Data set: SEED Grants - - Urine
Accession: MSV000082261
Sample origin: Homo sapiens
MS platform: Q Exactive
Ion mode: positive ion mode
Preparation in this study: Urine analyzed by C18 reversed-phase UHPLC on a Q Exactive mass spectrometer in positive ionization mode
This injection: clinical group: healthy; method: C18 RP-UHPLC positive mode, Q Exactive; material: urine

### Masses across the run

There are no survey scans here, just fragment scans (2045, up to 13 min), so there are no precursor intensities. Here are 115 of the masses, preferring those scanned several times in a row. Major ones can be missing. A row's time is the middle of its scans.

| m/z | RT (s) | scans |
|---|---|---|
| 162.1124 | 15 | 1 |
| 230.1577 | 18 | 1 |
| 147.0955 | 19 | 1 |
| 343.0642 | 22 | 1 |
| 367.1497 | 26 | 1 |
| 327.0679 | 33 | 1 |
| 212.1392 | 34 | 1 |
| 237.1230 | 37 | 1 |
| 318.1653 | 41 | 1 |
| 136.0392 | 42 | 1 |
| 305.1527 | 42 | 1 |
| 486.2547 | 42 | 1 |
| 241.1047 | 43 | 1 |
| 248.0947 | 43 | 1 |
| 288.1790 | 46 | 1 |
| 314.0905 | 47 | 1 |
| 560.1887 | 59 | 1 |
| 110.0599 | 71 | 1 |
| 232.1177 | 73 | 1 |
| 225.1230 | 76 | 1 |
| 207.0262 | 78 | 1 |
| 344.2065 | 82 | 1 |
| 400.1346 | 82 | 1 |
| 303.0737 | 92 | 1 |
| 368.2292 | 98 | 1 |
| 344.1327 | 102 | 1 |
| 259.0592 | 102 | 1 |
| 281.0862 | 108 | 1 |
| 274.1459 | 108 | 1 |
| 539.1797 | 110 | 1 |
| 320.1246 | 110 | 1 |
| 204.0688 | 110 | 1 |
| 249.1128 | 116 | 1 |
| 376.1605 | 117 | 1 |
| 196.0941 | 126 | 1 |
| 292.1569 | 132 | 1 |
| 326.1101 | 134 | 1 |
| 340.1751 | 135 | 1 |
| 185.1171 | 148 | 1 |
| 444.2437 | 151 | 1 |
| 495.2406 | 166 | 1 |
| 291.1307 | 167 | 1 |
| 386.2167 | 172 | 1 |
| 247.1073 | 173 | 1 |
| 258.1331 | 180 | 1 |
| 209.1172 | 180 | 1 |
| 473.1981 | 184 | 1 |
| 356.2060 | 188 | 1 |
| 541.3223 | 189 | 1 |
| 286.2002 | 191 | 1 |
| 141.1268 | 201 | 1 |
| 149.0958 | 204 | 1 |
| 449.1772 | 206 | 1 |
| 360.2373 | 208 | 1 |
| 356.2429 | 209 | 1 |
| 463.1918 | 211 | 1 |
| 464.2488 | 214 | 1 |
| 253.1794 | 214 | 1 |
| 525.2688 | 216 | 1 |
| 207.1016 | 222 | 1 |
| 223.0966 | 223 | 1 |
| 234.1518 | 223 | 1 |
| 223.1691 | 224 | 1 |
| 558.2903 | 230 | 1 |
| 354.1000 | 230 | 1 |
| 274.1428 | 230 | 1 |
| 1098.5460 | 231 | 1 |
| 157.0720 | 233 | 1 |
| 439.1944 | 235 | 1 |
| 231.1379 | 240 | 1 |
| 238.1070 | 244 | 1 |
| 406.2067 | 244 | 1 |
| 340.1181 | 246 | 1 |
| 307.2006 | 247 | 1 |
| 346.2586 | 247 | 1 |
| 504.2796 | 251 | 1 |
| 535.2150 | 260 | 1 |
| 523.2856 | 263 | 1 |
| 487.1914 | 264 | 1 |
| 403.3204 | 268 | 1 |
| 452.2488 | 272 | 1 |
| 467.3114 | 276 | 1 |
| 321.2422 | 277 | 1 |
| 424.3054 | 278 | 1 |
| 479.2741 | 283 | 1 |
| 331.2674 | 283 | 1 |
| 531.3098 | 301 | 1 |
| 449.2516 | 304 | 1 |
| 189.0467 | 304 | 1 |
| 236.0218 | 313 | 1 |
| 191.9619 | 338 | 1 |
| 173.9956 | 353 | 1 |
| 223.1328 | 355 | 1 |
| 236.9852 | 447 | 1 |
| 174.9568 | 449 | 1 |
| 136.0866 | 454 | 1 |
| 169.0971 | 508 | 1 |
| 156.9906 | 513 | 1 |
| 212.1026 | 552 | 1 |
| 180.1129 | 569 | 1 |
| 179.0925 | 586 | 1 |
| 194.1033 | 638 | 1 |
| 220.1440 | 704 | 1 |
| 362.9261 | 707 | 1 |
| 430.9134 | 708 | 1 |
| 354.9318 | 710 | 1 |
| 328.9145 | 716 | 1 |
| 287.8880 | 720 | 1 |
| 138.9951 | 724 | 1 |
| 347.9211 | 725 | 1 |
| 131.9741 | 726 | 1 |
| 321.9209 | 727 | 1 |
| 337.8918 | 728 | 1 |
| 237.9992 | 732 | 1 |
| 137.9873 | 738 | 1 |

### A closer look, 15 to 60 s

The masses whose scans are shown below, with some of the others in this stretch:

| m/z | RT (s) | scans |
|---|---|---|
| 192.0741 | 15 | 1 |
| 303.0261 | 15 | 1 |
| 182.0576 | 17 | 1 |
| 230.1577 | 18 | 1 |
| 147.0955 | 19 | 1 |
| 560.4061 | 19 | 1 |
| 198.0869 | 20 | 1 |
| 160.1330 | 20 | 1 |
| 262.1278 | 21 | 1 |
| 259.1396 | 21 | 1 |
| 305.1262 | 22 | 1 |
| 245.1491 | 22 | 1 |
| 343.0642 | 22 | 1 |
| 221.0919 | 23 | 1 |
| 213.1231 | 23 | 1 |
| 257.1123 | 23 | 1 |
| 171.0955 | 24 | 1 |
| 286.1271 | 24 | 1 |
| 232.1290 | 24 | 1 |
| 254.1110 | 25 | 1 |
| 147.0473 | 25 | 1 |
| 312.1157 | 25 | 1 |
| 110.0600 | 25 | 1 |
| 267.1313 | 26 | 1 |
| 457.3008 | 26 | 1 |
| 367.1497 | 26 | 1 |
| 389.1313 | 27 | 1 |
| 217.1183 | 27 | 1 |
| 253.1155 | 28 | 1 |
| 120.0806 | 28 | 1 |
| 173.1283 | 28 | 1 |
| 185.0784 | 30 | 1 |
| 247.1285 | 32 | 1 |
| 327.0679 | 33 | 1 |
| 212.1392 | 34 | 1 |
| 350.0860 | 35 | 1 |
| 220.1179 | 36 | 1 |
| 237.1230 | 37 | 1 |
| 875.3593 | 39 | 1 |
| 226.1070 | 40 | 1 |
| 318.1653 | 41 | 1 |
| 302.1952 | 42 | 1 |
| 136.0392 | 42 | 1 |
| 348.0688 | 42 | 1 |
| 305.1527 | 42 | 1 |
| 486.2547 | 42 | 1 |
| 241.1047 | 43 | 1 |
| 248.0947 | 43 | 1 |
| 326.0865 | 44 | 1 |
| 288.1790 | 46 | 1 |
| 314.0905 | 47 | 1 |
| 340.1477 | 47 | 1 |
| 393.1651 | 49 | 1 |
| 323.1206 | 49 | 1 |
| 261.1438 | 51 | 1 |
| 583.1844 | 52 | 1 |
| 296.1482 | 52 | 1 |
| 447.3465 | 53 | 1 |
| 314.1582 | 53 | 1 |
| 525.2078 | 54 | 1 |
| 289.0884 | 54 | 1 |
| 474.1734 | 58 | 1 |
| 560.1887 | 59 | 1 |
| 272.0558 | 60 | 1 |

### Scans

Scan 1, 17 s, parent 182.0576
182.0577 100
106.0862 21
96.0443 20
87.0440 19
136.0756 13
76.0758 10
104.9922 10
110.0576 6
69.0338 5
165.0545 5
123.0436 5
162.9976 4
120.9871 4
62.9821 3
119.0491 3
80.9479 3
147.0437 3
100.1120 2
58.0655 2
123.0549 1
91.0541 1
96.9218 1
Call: Ion formula probably C7H13KNO2+. Another ion of the same compound would help confirm this. (p = 0.69).
Fragment ions: 58.0655 C3H8N+ (C4H5KO2 lost); 69.0338 C4H5O+ (C3H8KNO lost); 76.0758 C3H10NO+ (C4H3KO lost); 87.0440 C4H7O2+ (C3H6KN lost); 91.0541 C7H7+; 96.0443 C5H6NO+; 106.0862 C4H12NO2+ (C3HK lost); 182.0577 precursor

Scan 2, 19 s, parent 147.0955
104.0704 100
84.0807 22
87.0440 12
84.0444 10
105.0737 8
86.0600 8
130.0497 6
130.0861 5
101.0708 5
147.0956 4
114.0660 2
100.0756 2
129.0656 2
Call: Ion C5H12N3O2+, likely [M+H]+ of C5H11N3O2; structure open. What was isolated is the M+1 isotope of that ion. (p = 0.92)

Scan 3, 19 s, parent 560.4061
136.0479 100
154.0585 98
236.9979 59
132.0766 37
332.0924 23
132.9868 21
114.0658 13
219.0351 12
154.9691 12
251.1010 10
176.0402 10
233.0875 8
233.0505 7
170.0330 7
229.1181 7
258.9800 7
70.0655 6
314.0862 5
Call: Fragments with one fitting formula: 114.0658 C4H8N3O+, 70.0655 C4H8N+.

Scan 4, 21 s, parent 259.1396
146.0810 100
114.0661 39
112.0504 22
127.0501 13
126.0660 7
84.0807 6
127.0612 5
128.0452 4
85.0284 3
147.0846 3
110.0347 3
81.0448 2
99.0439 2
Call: Ion formula probably C10H19N4O4+. (p = 0.72).
Fragment ions: 84.0807 C5H10N+ (C5H9N3O4 lost); 112.0504 C4H6N3O+ (C6H13NO3 lost); 114.0661 C4H8N3O+ (C6H11NO3 lost); 126.0660 C5H8N3O+ (C5H11NO3 lost); 127.0501 C5H7N2O2+ (C5H12N2O2 lost); 127.0612 C4H7N4O+ (C6H12O3 lost); 128.0452 C4H6N3O2+ (C6H13NO2 lost); 146.0810 C6H12NO3+ (C4H7N3O lost)

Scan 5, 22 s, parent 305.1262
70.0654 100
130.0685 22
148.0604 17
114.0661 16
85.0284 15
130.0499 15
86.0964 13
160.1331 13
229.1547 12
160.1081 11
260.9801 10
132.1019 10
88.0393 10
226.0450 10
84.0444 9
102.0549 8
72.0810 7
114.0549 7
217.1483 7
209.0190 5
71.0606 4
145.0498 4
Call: Fragments with one fitting formula: 160.1331 C8H18NO2+, 160.1081 C6H14N3O2+, 148.0604 C5H10NO4+, 132.1019 C6H14NO2+, 130.0499 C5H8NO3+, 114.0661 C4H8N3O+, 114.0549 C5H8NO2+, 102.0549 C4H8NO2+, 88.0393 C3H6NO2+, 86.0964 C5H12N+, 85.0284 C4H5O2+, 84.0444 C4H6NO+, 72.0810 C4H10N+, 70.0654 C4H8N+. Commonly read as 70.0654 (proline immonium), though other structures fit.

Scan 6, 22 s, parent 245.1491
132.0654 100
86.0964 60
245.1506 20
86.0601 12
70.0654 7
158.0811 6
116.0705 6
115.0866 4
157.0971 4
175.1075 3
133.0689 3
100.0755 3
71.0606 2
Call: Tentatively CC(C)CC(N)C(=O)N1CC(O)CC1C(=O)O or a related isomer (C11H20N2O4, [M+H]+). (p = 0.69). Class: Carboxylic acids and derivatives.
Fragment ions: 70.0654 C4H8N+ (C7H13NO4 lost); 86.0601 C4H8NO+ (C7H13NO3 lost); 86.0964 C5H12N+ (C6H9NO4 lost); 115.0866 C5H11N2O+ (C6H10O3 lost); 116.0705 C5H10NO2+ (C6H11NO2 lost); 132.0654 C5H10NO3+ (C6H11NO lost); 158.0811 C7H12NO3+ (C4H9NO lost); 245.1506 precursor

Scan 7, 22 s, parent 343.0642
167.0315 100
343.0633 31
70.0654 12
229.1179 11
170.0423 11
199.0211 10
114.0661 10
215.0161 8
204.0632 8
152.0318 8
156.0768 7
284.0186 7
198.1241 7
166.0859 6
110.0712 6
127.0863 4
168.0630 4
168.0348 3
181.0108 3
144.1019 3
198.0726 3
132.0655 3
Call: Neutral losses: C6H8O6 to 167.0315. Fragments with one fitting formula: 156.0768 C6H10N3O2+, 114.0661 C4H8N3O+, 110.0712 C5H8N3+, 70.0654 C4H8N+.

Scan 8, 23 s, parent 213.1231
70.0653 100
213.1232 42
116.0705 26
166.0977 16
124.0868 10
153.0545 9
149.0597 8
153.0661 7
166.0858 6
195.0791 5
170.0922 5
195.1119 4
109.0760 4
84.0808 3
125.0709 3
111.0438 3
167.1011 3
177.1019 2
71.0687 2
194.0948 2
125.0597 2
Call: Tentatively Pro-Pro, O=C(O)C1CCCN1C(=O)C1CCCN1 or a related isomer (C10H16N2O3, [M+H]+). (p = 0.68). Class: Carboxylic acids and derivatives.
Fragment ions: 70.0653 C4H8N+ (C6H9NO3 lost); 116.0705 C5H10NO2+ (C5H7NO lost); 149.0597 C9H9O2+; 153.0545 C8H9O3+ (C2H8N2 lost); 153.0661 C7H9N2O2+ (C3H8O lost); 166.0858 C9H12NO2+ (CH5NO lost); 213.1232 precursor

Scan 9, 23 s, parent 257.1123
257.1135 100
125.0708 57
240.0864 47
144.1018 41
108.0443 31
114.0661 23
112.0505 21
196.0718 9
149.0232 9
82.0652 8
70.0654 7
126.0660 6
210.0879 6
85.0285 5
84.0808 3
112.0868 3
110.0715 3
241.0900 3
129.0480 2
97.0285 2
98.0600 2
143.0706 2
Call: Ion C11H17N2O5+, likely [M+H]+ of C11H16N2O5; structure open. (p = 0.80).
Candidates for C11H16N2O5 [M+H]+, with the chance of each: 1-(beta-Ribofuranosyl)-1,4-dihydronicotinamide, NC(=O)C1=CN(C2OC(CO)C(O)C2O)C=CC1: 0.45; other: 0.55
Fragment ions: 70.0654 C4H8N+ (C7H9NO5 lost); 82.0652 C5H8N+ (C6H9NO5 lost); 84.0808 C5H10N+ (C6H7NO5 lost); 85.0285 C4H5O2+ (C7H12N2O3 lost); 97.0285 C5H5O2+ (C6H12N2O3 lost); 98.0600 C5H8NO+ (C6H9NO4 lost); 108.0443 C6H6NO+ (C5H11NO4 lost); 125.0708 C6H9N2O+ (C5H8O4 lost); 143.0706 C7H11O3+ (C4H6N2O2 lost); 144.1018 C7H14NO2+ (C4H3NO3 lost); 149.0232 C8H5O3+; 240.0864 C11H14NO5+ (NH3 lost); 257.1135 precursor

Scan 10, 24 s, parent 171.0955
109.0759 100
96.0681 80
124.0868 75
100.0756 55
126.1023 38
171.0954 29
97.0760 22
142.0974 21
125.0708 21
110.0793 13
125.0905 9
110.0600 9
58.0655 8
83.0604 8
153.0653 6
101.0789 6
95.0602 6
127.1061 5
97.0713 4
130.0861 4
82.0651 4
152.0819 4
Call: Tentatively 3-methylhistidine, Cn1cncc1CC(N)C(=O)O (C7H11N3O2, [M+H]+). (p = 0.55) Class: Carboxylic acids and derivatives. What was isolated is the M+1 isotope of that ion.

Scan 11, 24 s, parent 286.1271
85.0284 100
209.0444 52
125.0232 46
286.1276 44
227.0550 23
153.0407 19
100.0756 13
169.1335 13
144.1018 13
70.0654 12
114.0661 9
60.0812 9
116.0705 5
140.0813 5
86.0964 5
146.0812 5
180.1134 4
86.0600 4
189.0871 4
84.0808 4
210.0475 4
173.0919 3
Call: Ion C13H20NO6+, likely [M+H]+ of C13H19NO6; structure open. (p = 0.85).
Candidates for C13H19NO6 [M+H]+, with the chance of each: 5-hydroxymethyl-2-furoylcarnitine, C[N+](C)(C)CC(CC(=O)[O-])OC(=O)c1ccc(CO)o1: 0.51; C=C(C(=C)C(=O)OC(CC(=O)[O-])C[N+](C)(C)C)C(=O)O: 0.06; other: 0.43
Fragment ions: 60.0812 C3H10N+; 70.0654 C4H8N+; 85.0284 C4H5O2+; 86.0600 C4H8NO+; 86.0964 C5H12N+; 100.0756 C5H10NO+ (C8H10O5 lost); 116.0705 C5H10NO2+ (C8H10O4 lost); 125.0232 C6H5O3+ (C7H15NO3 lost); 144.1018 C7H14NO2+ (C6H6O4 lost); 146.0812 C6H12NO3+ (C7H8O3 lost); 209.0444 C10H9O5+; 227.0550 C10H11O6+ (C3H9N lost); 286.1276 precursor

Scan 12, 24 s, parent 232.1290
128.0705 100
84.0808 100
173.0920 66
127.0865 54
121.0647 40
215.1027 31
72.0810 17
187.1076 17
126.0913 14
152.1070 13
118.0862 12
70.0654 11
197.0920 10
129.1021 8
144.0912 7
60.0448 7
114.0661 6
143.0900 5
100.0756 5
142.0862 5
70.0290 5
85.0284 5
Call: Tentatively N-acetylhomocitrulline, CC(=O)NC(CCCCNC(N)=O)C(=O)O (C9H17N3O4, [M+H]+). (p = 0.56). Class: Carboxylic acids and derivatives.
Candidates for C9H17N3O4 [M+H]+, with the chance of each: N-acetylhomocitrulline, CC(=O)NC(CCCCNC(N)=O)C(=O)O: 0.56; 6-acetamido-2-(carbamoylamino)hexanoic acid, CC(=O)NCCCCC(NC(N)=O)C(=O)O: 0.04; other: 0.40
Fragment ions: 60.0448 C2H6NO+ (C7H12N2O3 lost); 70.0290 C3H4NO+ (C6H14N2O3 lost); 70.0654 C4H8N+ (C5H10N2O4 lost); 72.0810 C4H10N+ (C5H8N2O4 lost); 84.0808 C5H10N+ (C4H8N2O4 lost); 85.0284 C4H5O2+ (C5H13N3O2 lost); 100.0756 C5H10NO+ (C4H8N2O3 lost); 114.0661 C4H8N3O+ (C5H10O3 lost); 118.0862 C5H12NO2+ (C4H6N2O2 lost); 121.0647 C8H9O+; 126.0913 C7H12NO+ (C2H6N2O3 lost); 127.0865 C6H11N2O+ (C3H7NO3 lost); 128.0705 C6H10NO2+ (C3H8N2O2 lost); 129.1021 C6H13N2O+ (C3H5NO3 lost); 142.0862 C7H12NO2+ (C2H6N2O2 lost); 173.0920 C7H13N2O3+ (C2H5NO lost); 187.1076 C8H15N2O3+ (CH3NO lost); 197.0920 C9H13N2O3+ (H2O + NH3 lost); 215.1027 C9H15N2O4+ (NH3 lost)

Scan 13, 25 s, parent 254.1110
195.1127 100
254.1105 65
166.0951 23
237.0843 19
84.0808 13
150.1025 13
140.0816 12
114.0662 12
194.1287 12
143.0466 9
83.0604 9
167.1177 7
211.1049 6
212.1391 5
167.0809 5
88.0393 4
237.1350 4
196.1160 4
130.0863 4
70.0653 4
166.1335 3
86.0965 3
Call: Comes out with scan 12, and the two masses fit one molecule, C9H17N3O4, as [M+H]+ there and [M+Na]+ here. That would make the ion C9H17N3NaO4+.

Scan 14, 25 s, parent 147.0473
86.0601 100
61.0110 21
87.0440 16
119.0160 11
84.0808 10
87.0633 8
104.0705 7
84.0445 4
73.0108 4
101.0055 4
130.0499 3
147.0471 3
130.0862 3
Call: Ion formula C6H11O2S+; adduct and structure open. Another ion of the same compound would help confirm this. Much of the strong signal is not assigned to this ion.

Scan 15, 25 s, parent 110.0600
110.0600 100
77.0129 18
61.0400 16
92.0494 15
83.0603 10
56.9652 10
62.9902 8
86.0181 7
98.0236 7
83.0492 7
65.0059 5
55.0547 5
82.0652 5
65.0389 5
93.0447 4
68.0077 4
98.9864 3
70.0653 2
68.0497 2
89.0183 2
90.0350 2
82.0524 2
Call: Ion C6H8NO+, likely [M+H]+ of C6H7NO; structure open.

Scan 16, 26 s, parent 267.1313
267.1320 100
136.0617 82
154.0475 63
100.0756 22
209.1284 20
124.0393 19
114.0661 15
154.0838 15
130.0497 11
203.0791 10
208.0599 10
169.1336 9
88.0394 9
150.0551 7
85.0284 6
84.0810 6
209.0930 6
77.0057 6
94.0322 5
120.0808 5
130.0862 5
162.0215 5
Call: Comes out with scan 6, and the two masses fit one molecule, C11H20N2O4, as [M+H]+ there and [M+Na]+ here. That would make the ion C11H20N2NaO4+.
Fragment ions: 84.0810 C5H10N+ (C6H10NNaO4 lost); 85.0284 C4H5O2+ (C7H15N2NaO2 lost); 88.0394 C3H6NO2+ (C8H14NNaO2 lost); 100.0756 C5H10NO+ (C6H10NNaO3 lost); 120.0808 C8H10N+; 124.0393 C6H6NO2+; 130.0497 C5H8NO3+ (C6H12NNaO lost); 130.0862 C6H12NO2+ (C5H8NNaO2 lost); 150.0551 C8H8NO2+; 154.0475 C5H9NNaO3+ (C6H11NO lost); 154.0838 C6H13NNaO2+ (C5H7NO2 lost); 169.1336 C9H17N2O+ (C2H3NaO3 lost); 209.1284 C11H17N2O2+; 267.1320 precursor

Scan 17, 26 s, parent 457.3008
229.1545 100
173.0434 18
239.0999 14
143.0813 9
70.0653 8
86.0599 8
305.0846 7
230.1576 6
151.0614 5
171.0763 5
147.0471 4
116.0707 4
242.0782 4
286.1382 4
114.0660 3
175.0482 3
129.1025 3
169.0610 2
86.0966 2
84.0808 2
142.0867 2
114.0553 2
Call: The ion at 229.1545 would be the monomer if this is a proton-bound dimer. Fragments with one fitting formula: 151.0614 C6H7N4O+, 143.0813 C6H11N2O2+, 86.0599 C4H8NO+, 70.0653 C4H8N+.

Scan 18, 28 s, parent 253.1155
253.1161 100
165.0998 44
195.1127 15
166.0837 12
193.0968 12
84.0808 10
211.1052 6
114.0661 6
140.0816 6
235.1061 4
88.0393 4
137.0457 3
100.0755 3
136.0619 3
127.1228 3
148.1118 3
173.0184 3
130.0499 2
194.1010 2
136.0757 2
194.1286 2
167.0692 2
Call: Tentatively N,N'-Diacetyl-lysine, CC(=O)NCCCCC(NC(C)=O)C(=O)O (C10H18N2O4, [M+Na]+). (p = 0.58). Class: Carboxylic acids and derivatives.
Candidates for C10H18N2O4 [M+Na]+, with the chance of each: N,N'-Diacetyl-lysine, CC(=O)NCCCCC(NC(C)=O)C(=O)O: 0.58; other: 0.42
Fragment ions: 84.0808 C5H10N+ (C5H8NNaO4 lost); 88.0393 C3H6NO2+ (C7H12NNaO2 lost); 100.0755 C5H10NO+ (C5H8NNaO3 lost); 127.1228 C7H15N2+ (C3H3NaO4 lost); 130.0499 C5H8NO3+ (C5H10NNaO lost); 136.0757 C8H10NO+; 165.0998 C7H14N2NaO+ (C3H4O3 lost); 166.0837 C7H13NNaO2+ (C3H5NO2 lost); 167.0692 C9H11O3+; 193.0968 C10H13N2O2+; 195.1127 C10H15N2O2+; 211.1052 C8H16N2NaO3+ (C2H2O lost); 235.1061 C10H16N2NaO3+ (H2O lost); 253.1161 precursor

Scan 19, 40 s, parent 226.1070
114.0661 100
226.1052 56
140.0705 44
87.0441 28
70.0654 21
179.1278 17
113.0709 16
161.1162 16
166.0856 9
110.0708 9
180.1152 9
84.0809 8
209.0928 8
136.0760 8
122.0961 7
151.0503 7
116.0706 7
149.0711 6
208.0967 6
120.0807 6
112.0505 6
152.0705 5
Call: Fragments with one fitting formula: 152.0705 C8H10NO2+, 140.0705 C7H10NO2+, 136.0760 C8H10NO+, 122.0961 C8H12N+, 120.0807 C8H10N+, 116.0706 C5H10NO2+, 110.0708 C5H8N3+, 87.0441 C4H7O2+, 84.0809 C5H10N+, 70.0654 C4H8N+. Commonly read as 70.0654 (proline immonium), though other structures fit.

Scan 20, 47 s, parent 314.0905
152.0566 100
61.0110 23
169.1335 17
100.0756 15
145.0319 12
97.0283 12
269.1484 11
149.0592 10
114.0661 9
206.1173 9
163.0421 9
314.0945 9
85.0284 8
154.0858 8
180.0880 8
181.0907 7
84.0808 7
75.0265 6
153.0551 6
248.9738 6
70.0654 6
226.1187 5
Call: Fragments with one fitting formula: 154.0858 C8H12NO2+, 153.0551 C8H9O3+, 114.0661 C4H8N3O+, 100.0756 C5H10NO+, 97.0283 C5H5O2+, 85.0284 C4H5O2+, 84.0808 C5H10N+, 70.0654 C4H8N+.

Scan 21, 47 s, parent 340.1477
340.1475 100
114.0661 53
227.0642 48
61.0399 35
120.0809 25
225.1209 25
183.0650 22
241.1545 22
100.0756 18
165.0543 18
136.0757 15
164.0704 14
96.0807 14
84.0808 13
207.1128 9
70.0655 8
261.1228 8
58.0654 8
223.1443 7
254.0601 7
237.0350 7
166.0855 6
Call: Ion formula probably C13H23N3NaO6+. Another ion of the same compound would help confirm this. (p = 0.81).
Fragment ions: 58.0654 C3H8N+; 70.0655 C4H8N+; 84.0808 C5H10N+; 96.0807 C6H10N+; 100.0756 C5H10NO+; 114.0661 C4H8N3O+; 120.0809 C8H10N+; 136.0757 C8H10NO+; 164.0704 C9H10NO2+; 165.0543 C9H9O3+; 166.0855 C9H12NO2+ (C4H11N2NaO4 lost); 183.0650 C9H11O4+ (C4H12N3NaO2 lost); 207.1128 C11H15N2O2+; 223.1443 C12H19N2O2+ (CH4NNaO4 lost); 225.1209 C9H18N2NaO3+ (C4H5NO3 lost); 227.0642 C7H12N2NaO5+ (C6H11NO lost); 241.1545 C12H21N2O3+ (CH2NNaO3 lost); 340.1475 precursor

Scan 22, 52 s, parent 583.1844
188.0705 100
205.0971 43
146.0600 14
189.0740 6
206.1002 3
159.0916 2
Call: Ranked ion formulas (unconfirmed): C28H31N4O8S+, score 0.11.

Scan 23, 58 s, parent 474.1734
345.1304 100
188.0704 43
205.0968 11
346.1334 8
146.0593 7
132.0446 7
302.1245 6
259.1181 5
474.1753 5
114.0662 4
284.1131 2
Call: Tentatively Folinic acid, Nc1nc(=O)c2c([nH]1)NCC(CNc1ccc(C(=O)NC(CCC(=O)O)C(=O)O)cc1)N2C=O (C20H23N7O7, [M+H]+). (p = 0.55).
Candidates for C20H23N7O7 [M+H]+, with the chance of each: Folinic acid, Nc1nc(=O)c2c([nH]1)NCC(CNc1ccc(C(=O)NC(CCC(=O)O)C(=O)O)cc1)N2C=O: 0.55; CN1C(=O)c2nc(N)nc(=O)n2CC1CNc1ccc(C(=O)NC(CCC(=O)O)C(=O)O)cc1: 0.15; 10-Formyltetrahydrofolate, Nc1nc2c(c(=O)[nH]1)NC(CN(C=O)c1ccc(C(=O)NC(CCC(=O)O)C(=O)O)cc1)CN2: 0.05; Nc1nc(O)c2c(n1)NC(CNc1ccc(C(=O)NC(CCC(=O)O)C(=O)O)cc1)CN2C=O: 0.05; other: 0.20
Fragment ions: 132.0446 C8H6NO+; 146.0593 C9H8NO+; 188.0704 C11H10NO2+; 205.0968 C11H13N2O2+; 302.1245 C14H16N5O3+ (C6H8N2O4 lost); 345.1304 C15H17N6O4+ (C5H7NO3 lost); 474.1753 precursor

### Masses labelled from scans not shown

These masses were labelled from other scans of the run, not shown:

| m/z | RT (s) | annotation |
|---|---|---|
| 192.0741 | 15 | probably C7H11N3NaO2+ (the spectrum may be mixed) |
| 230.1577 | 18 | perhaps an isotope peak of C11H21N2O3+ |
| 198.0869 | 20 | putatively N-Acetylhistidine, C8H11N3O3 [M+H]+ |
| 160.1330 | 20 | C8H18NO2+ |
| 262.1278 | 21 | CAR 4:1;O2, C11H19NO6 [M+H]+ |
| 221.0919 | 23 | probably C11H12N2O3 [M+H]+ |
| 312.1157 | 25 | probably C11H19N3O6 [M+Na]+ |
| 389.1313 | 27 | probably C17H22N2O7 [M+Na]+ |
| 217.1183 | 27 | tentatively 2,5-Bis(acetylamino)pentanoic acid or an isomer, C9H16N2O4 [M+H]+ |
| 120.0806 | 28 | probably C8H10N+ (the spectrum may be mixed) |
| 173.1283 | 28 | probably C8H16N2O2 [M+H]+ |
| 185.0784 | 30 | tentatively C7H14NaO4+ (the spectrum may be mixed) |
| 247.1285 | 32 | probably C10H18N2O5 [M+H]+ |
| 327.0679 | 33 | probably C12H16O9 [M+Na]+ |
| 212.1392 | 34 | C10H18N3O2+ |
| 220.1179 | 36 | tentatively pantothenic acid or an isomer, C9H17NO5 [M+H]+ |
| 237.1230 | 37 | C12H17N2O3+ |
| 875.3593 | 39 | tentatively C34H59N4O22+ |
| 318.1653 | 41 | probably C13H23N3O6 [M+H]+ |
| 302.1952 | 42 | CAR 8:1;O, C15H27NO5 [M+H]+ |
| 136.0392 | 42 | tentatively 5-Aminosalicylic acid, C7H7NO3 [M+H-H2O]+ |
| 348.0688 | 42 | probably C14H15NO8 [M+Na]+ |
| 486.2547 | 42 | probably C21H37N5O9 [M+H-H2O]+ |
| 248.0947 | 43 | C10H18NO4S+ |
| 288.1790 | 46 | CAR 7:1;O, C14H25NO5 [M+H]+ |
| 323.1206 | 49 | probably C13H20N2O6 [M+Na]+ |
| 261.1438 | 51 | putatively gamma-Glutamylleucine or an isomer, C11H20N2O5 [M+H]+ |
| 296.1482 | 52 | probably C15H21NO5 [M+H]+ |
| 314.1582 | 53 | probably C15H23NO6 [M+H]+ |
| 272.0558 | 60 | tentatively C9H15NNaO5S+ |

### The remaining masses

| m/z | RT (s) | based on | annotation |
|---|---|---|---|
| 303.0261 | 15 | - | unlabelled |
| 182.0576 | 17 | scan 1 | tentatively C7H13KNO2+ |
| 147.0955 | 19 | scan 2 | perhaps an isotope peak of C5H12N3O2+ |
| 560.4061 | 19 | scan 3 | unlabelled |
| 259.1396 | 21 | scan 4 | tentatively C10H19N4O4+ |
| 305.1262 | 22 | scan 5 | unlabelled |
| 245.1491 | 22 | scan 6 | tentatively CC(C)CC(N)C(=O)N1CC(O)CC1C(=O)O or an isomer, C11H20N2O4 [M+H]+ |
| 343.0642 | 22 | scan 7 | unlabelled |
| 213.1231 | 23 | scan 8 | tentatively Pro-Pro or an isomer, C10H16N2O3 [M+H]+ |
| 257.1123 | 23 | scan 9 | probably C11H16N2O5 [M+H]+ |
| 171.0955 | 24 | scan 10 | perhaps an isotope peak of C7H12N3O2+ |
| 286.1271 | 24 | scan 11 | probably C13H19NO6 [M+H]+ |
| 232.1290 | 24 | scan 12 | tentatively N-acetylhomocitrulline, C9H17N3O4 [M+H]+ |
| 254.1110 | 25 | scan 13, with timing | probably [M+Na]+ of the molecule that gives 232.1290 (tentatively N-acetylhomocitrulline) |
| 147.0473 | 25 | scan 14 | probably C6H11O2S+ (the spectrum may be mixed) |
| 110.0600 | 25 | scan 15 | probably C6H7NO [M+H]+ |
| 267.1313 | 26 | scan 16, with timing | probably [M+Na]+ of the molecule that gives 245.1491 (tentatively CC(C)CC(N)C(=O)N1CC(O)CC1C(=O)O or an isomer) |
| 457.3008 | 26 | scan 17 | unlabelled |
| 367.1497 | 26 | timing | probably [M+H]+ of the molecule that gives 389.1313 (C17H22N2O7) |
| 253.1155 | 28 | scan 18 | tentatively N,N'-Diacetyl-lysine, C10H18N2O4 [M+Na]+ |
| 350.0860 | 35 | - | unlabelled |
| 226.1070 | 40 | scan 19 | unlabelled |
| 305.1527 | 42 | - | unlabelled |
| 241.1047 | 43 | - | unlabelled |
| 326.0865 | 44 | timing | probably [M+H]+ of the molecule that gives 348.0688 (C14H15NO8) |
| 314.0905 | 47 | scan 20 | unlabelled |
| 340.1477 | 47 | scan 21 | tentatively C13H23N3NaO6+ |
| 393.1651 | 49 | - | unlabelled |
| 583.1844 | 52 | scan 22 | unlabelled |
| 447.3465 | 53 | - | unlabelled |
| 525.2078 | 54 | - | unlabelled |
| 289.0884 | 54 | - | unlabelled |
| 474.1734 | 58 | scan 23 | tentatively Folinic acid, C20H23N7O7 [M+H]+ |
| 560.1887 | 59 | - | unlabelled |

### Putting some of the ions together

- At 22 s, 2 masses probably come from one molecule, tentatively CC(C)CC(N)C(=O)N1CC(O)CC1C(=O)O or an isomer (C11H20N2O4): 245.1491 [M+H]+ and 267.1313 [M+Na]+.
- At 24 s, 2 masses probably come from one molecule, tentatively N-acetylhomocitrulline (C9H17N3O4): 232.1290 [M+H]+ and 254.1110 [M+Na]+.
- At 27 s, 2 masses probably come from one molecule, C17H22N2O7: 389.1313 [M+Na]+ and 367.1497 [M+H]+.
- At 42 s, 2 masses probably come from one molecule, C14H15NO8: 348.0688 [M+Na]+ and 326.0865 [M+H]+.